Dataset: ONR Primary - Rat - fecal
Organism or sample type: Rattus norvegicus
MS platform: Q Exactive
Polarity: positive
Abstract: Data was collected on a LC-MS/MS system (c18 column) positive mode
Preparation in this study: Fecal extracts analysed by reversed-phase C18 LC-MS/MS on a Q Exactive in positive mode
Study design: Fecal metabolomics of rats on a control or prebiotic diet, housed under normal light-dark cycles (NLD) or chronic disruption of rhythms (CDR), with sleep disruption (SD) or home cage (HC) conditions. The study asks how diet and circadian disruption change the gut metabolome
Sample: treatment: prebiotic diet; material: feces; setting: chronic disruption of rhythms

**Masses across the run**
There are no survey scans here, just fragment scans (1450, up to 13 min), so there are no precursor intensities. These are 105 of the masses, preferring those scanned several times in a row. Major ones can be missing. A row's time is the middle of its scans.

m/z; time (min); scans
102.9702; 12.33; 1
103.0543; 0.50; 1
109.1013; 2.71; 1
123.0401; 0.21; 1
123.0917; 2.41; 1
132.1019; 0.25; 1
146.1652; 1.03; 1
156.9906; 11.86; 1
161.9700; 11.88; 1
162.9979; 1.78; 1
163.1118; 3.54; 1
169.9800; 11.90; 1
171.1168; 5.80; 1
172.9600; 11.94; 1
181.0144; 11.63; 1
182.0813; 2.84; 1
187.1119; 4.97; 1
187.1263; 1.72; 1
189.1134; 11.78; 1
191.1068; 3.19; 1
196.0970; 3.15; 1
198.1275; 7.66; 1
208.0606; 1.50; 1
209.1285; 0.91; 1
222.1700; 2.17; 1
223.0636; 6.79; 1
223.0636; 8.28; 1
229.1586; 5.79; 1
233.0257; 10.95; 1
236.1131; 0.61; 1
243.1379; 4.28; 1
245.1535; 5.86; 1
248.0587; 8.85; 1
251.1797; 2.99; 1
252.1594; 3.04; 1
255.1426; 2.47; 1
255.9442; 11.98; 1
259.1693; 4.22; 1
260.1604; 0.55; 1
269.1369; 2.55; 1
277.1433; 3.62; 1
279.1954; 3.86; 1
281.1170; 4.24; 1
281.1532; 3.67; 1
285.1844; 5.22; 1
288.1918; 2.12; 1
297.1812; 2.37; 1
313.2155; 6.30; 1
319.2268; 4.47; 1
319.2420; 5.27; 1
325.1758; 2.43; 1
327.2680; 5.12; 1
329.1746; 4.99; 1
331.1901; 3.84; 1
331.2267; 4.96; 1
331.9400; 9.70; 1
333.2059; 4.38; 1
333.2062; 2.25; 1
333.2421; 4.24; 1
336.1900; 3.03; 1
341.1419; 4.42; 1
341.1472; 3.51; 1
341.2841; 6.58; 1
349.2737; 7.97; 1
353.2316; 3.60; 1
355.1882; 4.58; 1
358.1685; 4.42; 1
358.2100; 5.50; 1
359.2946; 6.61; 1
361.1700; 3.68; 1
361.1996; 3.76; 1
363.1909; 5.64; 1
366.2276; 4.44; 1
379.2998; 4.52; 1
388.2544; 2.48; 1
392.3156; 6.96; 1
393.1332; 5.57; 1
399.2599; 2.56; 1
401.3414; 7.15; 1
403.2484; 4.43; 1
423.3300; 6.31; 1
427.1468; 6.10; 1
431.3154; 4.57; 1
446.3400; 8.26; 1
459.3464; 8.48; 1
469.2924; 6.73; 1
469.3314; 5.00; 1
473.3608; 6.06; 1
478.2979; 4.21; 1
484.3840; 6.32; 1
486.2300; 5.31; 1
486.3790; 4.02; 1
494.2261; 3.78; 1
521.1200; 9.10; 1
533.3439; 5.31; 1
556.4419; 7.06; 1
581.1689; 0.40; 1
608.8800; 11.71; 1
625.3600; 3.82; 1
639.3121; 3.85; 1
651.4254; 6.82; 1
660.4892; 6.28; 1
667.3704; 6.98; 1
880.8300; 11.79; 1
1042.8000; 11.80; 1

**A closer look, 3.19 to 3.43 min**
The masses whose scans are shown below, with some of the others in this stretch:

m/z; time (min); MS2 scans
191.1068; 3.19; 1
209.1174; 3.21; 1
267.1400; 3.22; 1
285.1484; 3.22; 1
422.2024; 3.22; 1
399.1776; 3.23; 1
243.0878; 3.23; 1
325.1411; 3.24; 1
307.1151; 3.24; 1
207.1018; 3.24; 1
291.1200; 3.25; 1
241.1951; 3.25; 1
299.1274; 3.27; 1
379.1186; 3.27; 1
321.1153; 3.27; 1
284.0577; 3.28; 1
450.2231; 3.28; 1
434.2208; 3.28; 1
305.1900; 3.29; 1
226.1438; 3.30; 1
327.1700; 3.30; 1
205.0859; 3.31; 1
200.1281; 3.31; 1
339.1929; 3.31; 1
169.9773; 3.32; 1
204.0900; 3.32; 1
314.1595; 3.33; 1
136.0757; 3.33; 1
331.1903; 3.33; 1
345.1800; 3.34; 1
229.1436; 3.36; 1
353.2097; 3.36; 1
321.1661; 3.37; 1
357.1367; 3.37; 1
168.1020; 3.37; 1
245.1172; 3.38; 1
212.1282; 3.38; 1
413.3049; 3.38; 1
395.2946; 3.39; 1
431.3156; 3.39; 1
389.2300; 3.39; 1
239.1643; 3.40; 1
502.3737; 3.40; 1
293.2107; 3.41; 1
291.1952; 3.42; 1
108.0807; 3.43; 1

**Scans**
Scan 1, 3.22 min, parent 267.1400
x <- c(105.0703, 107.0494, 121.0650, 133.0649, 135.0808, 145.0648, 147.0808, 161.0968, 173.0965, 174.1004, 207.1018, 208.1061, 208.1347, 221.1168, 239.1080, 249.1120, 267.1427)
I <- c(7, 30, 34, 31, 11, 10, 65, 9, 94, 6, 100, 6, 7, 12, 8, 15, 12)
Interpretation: By mass alone: 135.0808 C9H11O+, 121.0650 C8H9O+, 107.0494 C7H7O+, 105.0703 C8H9+. Formula: undetermined. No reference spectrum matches.

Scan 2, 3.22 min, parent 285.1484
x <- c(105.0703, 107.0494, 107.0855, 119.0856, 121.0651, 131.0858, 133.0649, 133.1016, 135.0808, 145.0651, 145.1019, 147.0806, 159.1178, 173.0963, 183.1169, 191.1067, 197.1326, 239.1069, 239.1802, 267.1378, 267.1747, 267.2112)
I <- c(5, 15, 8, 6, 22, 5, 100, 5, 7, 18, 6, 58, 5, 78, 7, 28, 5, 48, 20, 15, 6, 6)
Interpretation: Ion formula C18H21O3+; adduct and structure open.
Fragment ions: 267.1378 = C18H19O2+ (loss of H2O); 239.1069 = C16H15O2+ (loss of C2H6O); 197.1326 = C15H17+ (loss of C3H4O3); 191.1067 = C12H15O2+ (loss of C6H6O); 183.1169 = C14H15+; 173.0963 = C12H13O+; 159.1178 = C12H15+; 147.0806 = C10H11O+; 145.1019 = C11H13+; 145.0651 = C10H9O+; 135.0808 = C9H11O+; 133.1016 = C10H13+; 133.0649 = C9H9O+; 131.0858 = C10H11+; 121.0651 = C8H9O+; 119.0856 = C9H11+; 107.0855 = C8H11+; 107.0494 = C7H7O+; 105.0703 = C8H9+

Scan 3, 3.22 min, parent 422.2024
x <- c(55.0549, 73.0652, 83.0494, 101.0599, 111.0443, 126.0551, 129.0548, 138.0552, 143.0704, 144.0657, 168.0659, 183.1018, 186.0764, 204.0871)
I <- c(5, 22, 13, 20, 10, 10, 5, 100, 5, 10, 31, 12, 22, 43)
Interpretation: By mass alone: 168.0659 C8H10NO3+, 144.0657 C6H10NO3+, 138.0552 C7H8NO2+, 126.0551 C6H8NO2+, 111.0443 C6H7O2+, 101.0599 C5H9O2+, 83.0494 C5H7O+, 73.0652 C4H9O+, 55.0549 C4H7+. Formula: undetermined. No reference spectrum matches.

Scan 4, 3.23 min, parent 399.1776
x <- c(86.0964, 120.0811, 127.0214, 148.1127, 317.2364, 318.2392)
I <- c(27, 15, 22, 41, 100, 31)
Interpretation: By mass alone: 148.1127 C10H14N+, 120.0811 C8H10N+, 86.0964 C5H12N+. Formula: undetermined. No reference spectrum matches.

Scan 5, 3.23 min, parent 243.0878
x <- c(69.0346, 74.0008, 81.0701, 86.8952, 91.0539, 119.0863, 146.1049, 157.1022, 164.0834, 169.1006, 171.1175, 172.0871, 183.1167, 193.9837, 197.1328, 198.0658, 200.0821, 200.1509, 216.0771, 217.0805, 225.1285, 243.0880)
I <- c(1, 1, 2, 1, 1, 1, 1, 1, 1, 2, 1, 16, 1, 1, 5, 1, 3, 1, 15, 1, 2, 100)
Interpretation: Tentatively lumichrome, Cc1cc2nc3[nH]c(=O)[nH]c(=O)c3nc2cc1C (C12H10N4O2, [M+H]+). Likely class: Pteridines and derivatives. This scan alone may not settle the call.
Fragment ions: 243.0880 = C12H11N4O2+ (precursor); 216.0771 = C11H10N3O2+ (loss of HCN); 200.0821 = C11H10N3O+ (loss of HNCO); 198.0658 = C11H8N3O+ (loss of CH3NO); 172.0871 = C10H10N3+ (loss of C2HNO2); 119.0863 = C9H11+; 91.0539 = C7H7+
Candidates for C12H10N4O2 [M+H]+, with the chance of each: lumichrome, Cc1cc2nc3[nH]c(=O)[nH]c(=O)c3nc2cc1C (53%); Cc1cc(C)c2nc3c(=O)[nH][nH]c(=O)c3nc2c1 (6%); 6,9-dimethyl-1H-benzo[g]pteridine-2,4-dione, Cc1ccc(C)c2nc3c(=O)[nH]c(=O)[nH]c3nc12 (5%); 6,7-dimethyl-1H-benzo[g]pteridine-2,4-dione, Cc1ccc2nc3[nH]c(=O)[nH]c(=O)c3nc2c1C (3%); none of these (33%)

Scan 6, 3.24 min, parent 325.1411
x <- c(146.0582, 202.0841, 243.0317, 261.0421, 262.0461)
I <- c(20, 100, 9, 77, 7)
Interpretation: Best ion formula, uncertain: C18H22NaO4+. Another ion of the same compound would help confirm this. Some main peaks are unassigned, so the spectrum may be mixed.

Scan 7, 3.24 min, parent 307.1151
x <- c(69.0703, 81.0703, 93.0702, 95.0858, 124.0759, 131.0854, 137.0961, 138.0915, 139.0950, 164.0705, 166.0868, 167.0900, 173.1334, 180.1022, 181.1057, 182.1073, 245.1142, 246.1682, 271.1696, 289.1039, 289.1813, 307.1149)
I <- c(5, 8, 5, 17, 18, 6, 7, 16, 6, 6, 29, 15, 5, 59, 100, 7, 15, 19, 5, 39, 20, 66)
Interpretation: Likely formula C14H20O6 ([M+Na]+, ion C14H20NaO6+).

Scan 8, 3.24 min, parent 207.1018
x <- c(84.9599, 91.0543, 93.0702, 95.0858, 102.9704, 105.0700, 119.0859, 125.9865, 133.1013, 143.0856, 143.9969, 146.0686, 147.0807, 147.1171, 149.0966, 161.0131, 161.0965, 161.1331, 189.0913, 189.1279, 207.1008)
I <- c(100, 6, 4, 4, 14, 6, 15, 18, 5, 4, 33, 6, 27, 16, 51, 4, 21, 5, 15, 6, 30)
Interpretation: Reads as calcium adduct ion (CaC6H19N2O3+).

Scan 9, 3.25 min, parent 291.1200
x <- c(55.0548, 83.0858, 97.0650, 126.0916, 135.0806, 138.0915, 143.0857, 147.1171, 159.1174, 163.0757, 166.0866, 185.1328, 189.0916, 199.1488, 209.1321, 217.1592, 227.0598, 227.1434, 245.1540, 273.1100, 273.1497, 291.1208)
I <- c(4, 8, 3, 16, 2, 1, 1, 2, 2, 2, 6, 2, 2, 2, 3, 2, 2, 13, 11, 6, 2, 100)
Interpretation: Best ion formula, uncertain: C11H19N2O7+. The call may need more than this one scan.

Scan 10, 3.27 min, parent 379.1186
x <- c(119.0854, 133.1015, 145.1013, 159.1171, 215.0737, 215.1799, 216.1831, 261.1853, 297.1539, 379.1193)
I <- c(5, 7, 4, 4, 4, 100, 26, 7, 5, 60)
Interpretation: Likely formula C17H24O6S ([M+Na]+, ion C17H24NaO6S+). Another ion of the same compound would help confirm this.
Fragment ions: 379.1193 = C17H24NaO6S+ (precursor); 215.1799 = C16H23+; 215.0737 = C10H15O3S+; 159.1171 = C12H15+; 145.1013 = C11H13+; 133.1015 = C10H13+; 119.0854 = C9H11+

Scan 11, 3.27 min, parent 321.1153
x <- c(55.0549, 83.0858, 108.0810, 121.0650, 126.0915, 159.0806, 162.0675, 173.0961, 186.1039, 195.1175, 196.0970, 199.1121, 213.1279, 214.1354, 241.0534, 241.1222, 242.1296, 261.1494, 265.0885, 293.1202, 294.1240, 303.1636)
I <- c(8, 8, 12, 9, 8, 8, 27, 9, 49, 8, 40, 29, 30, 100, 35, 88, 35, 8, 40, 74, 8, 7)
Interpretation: Neutral losses: CO to 293.1202. Ranked ion formulas (unconfirmed): C17H21O4S+, score 0.59. Under C17H21O4S+: assigned ions: 293.1202 C16H21O3S+, 265.0885 C14H17O3S+, 261.1494 C16H21O3+, 241.1222 C16H17O2+, 241.0534 C11H13O4S+, 213.1279 C15H17O+, 199.1121 C14H15O+, 195.1175 C15H15+, 173.0961 C12H13O+, 159.0806 C11H11O+, 121.0650 C8H9O+, 83.0858 C6H11+, 55.0549 C4H7+. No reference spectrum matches.

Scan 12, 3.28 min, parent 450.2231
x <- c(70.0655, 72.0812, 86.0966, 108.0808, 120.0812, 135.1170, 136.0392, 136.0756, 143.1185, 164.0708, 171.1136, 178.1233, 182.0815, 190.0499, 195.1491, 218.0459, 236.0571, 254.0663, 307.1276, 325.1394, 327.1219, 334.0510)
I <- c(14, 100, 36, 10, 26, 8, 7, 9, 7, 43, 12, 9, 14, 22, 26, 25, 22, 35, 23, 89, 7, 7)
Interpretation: Likely formula C22H31N3O7 ([M+H]+, ion C22H32N3O7+).
Fragment ions: 327.1219 = C19H19O5+; 325.1394 = C15H21N2O6+; 254.0663 = C11H12NO6+; 218.0459 = C11H8NO4+; 195.1491 = C11H19N2O+; 190.0499 = C10H8NO3+; 182.0815 = C9H12NO3+; 178.1233 = C11H16NO+; 171.1136 = C8H15N2O2+; 164.0708 = C9H10NO2+; 143.1185 = C7H15N2O+; 136.0756 = C8H10NO+; 136.0392 = C7H6NO2+; 135.1170 = C10H15+; 120.0812 = C8H10N+; 108.0808 = C7H10N+; 86.0966 = C5H12N+; 72.0812 = C4H10N+; 70.0655 = C4H8N+

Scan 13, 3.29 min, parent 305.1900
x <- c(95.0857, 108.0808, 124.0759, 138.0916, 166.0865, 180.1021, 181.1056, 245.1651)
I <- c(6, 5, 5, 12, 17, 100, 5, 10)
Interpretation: By mass alone: 95.0857 C7H11+. Formula: undetermined. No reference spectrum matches.

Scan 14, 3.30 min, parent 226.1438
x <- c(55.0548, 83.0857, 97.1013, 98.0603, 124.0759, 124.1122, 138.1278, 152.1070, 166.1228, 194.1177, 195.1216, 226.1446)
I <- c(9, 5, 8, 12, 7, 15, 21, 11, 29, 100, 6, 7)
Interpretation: Likely formula C12H19NO3 ([M+H]+, ion C12H20NO3+).
Fragment ions: 226.1446 = C12H20NO3+ (precursor); 194.1177 = C11H16NO2+ (loss of CH4O); 166.1228 = C10H16NO+ (loss of C2H4O2); 152.1070 = C9H14NO+ (loss of C3H6O2); 138.1278 = C9H16N+ (loss of C3H4O3); 124.1122 = C8H14N+; 124.0759 = C7H10NO+; 98.0603 = C5H8NO+; 97.1013 = C7H13+; 83.0857 = C6H11+; 55.0548 = C4H7+

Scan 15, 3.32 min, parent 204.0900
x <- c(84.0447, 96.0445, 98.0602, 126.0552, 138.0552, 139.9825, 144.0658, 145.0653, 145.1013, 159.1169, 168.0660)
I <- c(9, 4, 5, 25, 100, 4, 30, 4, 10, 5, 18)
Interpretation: By mass alone: 138.0552 C7H8NO2+, 98.0602 C5H8NO+, 84.0447 C4H6NO+. Formula: undetermined. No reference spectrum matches.

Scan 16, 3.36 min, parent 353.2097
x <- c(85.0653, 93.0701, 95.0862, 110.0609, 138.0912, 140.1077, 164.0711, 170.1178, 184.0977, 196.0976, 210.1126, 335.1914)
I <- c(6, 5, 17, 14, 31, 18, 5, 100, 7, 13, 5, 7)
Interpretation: Ion formula C21H30NaO3+; adduct and structure open. Another ion of the same compound would help confirm this. Some main peaks are unassigned, so the spectrum may be mixed.

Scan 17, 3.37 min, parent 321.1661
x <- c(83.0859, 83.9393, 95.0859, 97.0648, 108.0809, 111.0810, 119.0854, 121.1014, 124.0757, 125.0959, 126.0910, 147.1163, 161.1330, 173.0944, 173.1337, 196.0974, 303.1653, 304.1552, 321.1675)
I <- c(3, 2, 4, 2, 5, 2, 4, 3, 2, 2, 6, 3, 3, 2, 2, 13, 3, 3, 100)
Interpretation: By mass alone: 161.1330 C12H17+, 147.1163 C11H15+, 124.0757 C7H10NO+, 121.1014 C9H13+, 119.0854 C9H11+, 111.0810 C7H11O+, 108.0809 C7H10N+, 97.0648 C6H9O+, 95.0859 C7H11+, 83.0859 C6H11+. Formula: undetermined. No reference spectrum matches.

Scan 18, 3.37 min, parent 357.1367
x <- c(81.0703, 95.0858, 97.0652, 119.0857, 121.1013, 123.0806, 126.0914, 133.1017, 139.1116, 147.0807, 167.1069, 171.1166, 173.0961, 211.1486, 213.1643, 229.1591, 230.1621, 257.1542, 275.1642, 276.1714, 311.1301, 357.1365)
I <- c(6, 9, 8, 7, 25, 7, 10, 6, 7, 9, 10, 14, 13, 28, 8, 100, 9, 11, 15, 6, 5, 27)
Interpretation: Likely formula C17H24O6S ([M+H]+, ion C17H25O6S+).
Fragment ions: 357.1365 = C17H25O6S+ (precursor); 275.1642 = C17H23O3+ (loss of H2O3S); 257.1542 = C17H21O2+; 229.1591 = C16H21O+; 213.1643 = C16H21+; 211.1486 = C16H19+; 173.0961 = C12H13O+; 171.1166 = C13H15+; 167.1069 = C10H15O2+; 147.0807 = C10H11O+; 139.1116 = C9H15O+; 133.1017 = C10H13+; 123.0806 = C8H11O+; 121.1013 = C9H13+; 119.0857 = C9H11+; 97.0652 = C6H9O+; 95.0858 = C7H11+; 81.0703 = C6H9+

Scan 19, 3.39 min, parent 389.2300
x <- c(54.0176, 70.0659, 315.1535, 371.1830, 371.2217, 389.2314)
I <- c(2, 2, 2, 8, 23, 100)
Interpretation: Ion formula C21H34NaO5+; adduct and structure open. This scan alone may not settle the call.

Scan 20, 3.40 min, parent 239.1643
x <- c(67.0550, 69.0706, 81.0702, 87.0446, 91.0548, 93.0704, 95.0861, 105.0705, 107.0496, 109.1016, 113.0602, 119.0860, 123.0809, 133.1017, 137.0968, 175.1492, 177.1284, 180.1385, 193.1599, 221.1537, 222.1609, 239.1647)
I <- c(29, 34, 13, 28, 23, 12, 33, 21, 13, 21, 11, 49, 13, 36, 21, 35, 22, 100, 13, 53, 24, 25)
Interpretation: Ion formula C14H23O3+; adduct and structure open.
Fragment ions: 239.1647 = C14H23O3+ (precursor); 222.1609 = C14H22O2+•; 221.1537 = C14H21O2+ (loss of H2O); 193.1599 = C13H21O+ (loss of CH2O2); 177.1284 = C12H17O+ (loss of C2H6O2); 175.1492 = C13H19+ (loss of CH2O2 + H2O); 137.0968 = C9H13O+; 133.1017 = C10H13+; 123.0809 = C8H11O+; 119.0860 = C9H11+; 113.0602 = C6H9O2+; 109.1016 = C8H13+; 107.0496 = C7H7O+; 105.0705 = C8H9+; 95.0861 = C7H11+; 93.0704 = C7H9+; 91.0548 = C7H7+; 87.0446 = C4H7O2+; 81.0702 = C6H9+; 69.0706 = C5H9+; 67.0550 = C5H7+

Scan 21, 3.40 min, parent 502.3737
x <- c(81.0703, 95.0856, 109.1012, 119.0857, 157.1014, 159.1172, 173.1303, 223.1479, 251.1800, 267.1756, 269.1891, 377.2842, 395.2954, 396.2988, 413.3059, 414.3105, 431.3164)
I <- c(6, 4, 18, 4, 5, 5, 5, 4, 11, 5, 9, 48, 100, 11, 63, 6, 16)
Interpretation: Likely formula C27H48O7 ([M+NH4]+, ion C27H52NO7+). Some main peaks are unassigned, so the spectrum may be mixed.

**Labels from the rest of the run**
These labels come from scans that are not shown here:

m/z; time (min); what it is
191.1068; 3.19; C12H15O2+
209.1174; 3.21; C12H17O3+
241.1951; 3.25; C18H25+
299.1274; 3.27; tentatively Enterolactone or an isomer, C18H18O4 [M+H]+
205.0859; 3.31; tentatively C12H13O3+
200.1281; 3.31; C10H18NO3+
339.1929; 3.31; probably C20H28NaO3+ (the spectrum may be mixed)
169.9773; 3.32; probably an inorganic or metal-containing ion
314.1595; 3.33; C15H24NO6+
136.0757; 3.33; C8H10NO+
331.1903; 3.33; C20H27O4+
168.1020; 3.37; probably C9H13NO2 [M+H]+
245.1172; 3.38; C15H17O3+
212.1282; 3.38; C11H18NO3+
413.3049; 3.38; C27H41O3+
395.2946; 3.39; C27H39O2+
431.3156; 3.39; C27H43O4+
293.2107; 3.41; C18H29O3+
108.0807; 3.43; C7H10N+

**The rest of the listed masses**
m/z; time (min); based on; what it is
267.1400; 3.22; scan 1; unassigned
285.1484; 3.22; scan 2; C18H21O3+
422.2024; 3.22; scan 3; unassigned
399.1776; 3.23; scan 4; unassigned
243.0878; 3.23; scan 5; tentatively lumichrome, C12H10N4O2 [M+H]+
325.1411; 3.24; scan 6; tentatively C18H22NaO4+ (the spectrum may be mixed)
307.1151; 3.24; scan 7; probably C14H20O6 [M+Na]+
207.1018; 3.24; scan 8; probably a calcium adduct ion
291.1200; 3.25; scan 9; tentatively C11H19N2O7+
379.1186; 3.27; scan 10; probably C17H24O6S [M+Na]+
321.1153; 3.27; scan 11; unassigned
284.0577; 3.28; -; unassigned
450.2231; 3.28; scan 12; probably C22H31N3O7 [M+H]+
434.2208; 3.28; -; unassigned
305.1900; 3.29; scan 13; unassigned
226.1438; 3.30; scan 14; probably C12H19NO3 [M+H]+
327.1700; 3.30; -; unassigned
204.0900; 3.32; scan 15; unassigned
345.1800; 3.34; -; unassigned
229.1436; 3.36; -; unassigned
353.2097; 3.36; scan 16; probably C21H30NaO3+ (the spectrum may be mixed)
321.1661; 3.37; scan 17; unassigned
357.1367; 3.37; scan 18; probably C17H24O6S [M+H]+
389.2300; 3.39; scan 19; probably C21H34NaO5+
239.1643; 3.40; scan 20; C14H23O3+
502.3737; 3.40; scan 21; probably C27H48O7 [M+NH4]+ (the spectrum may be mixed)
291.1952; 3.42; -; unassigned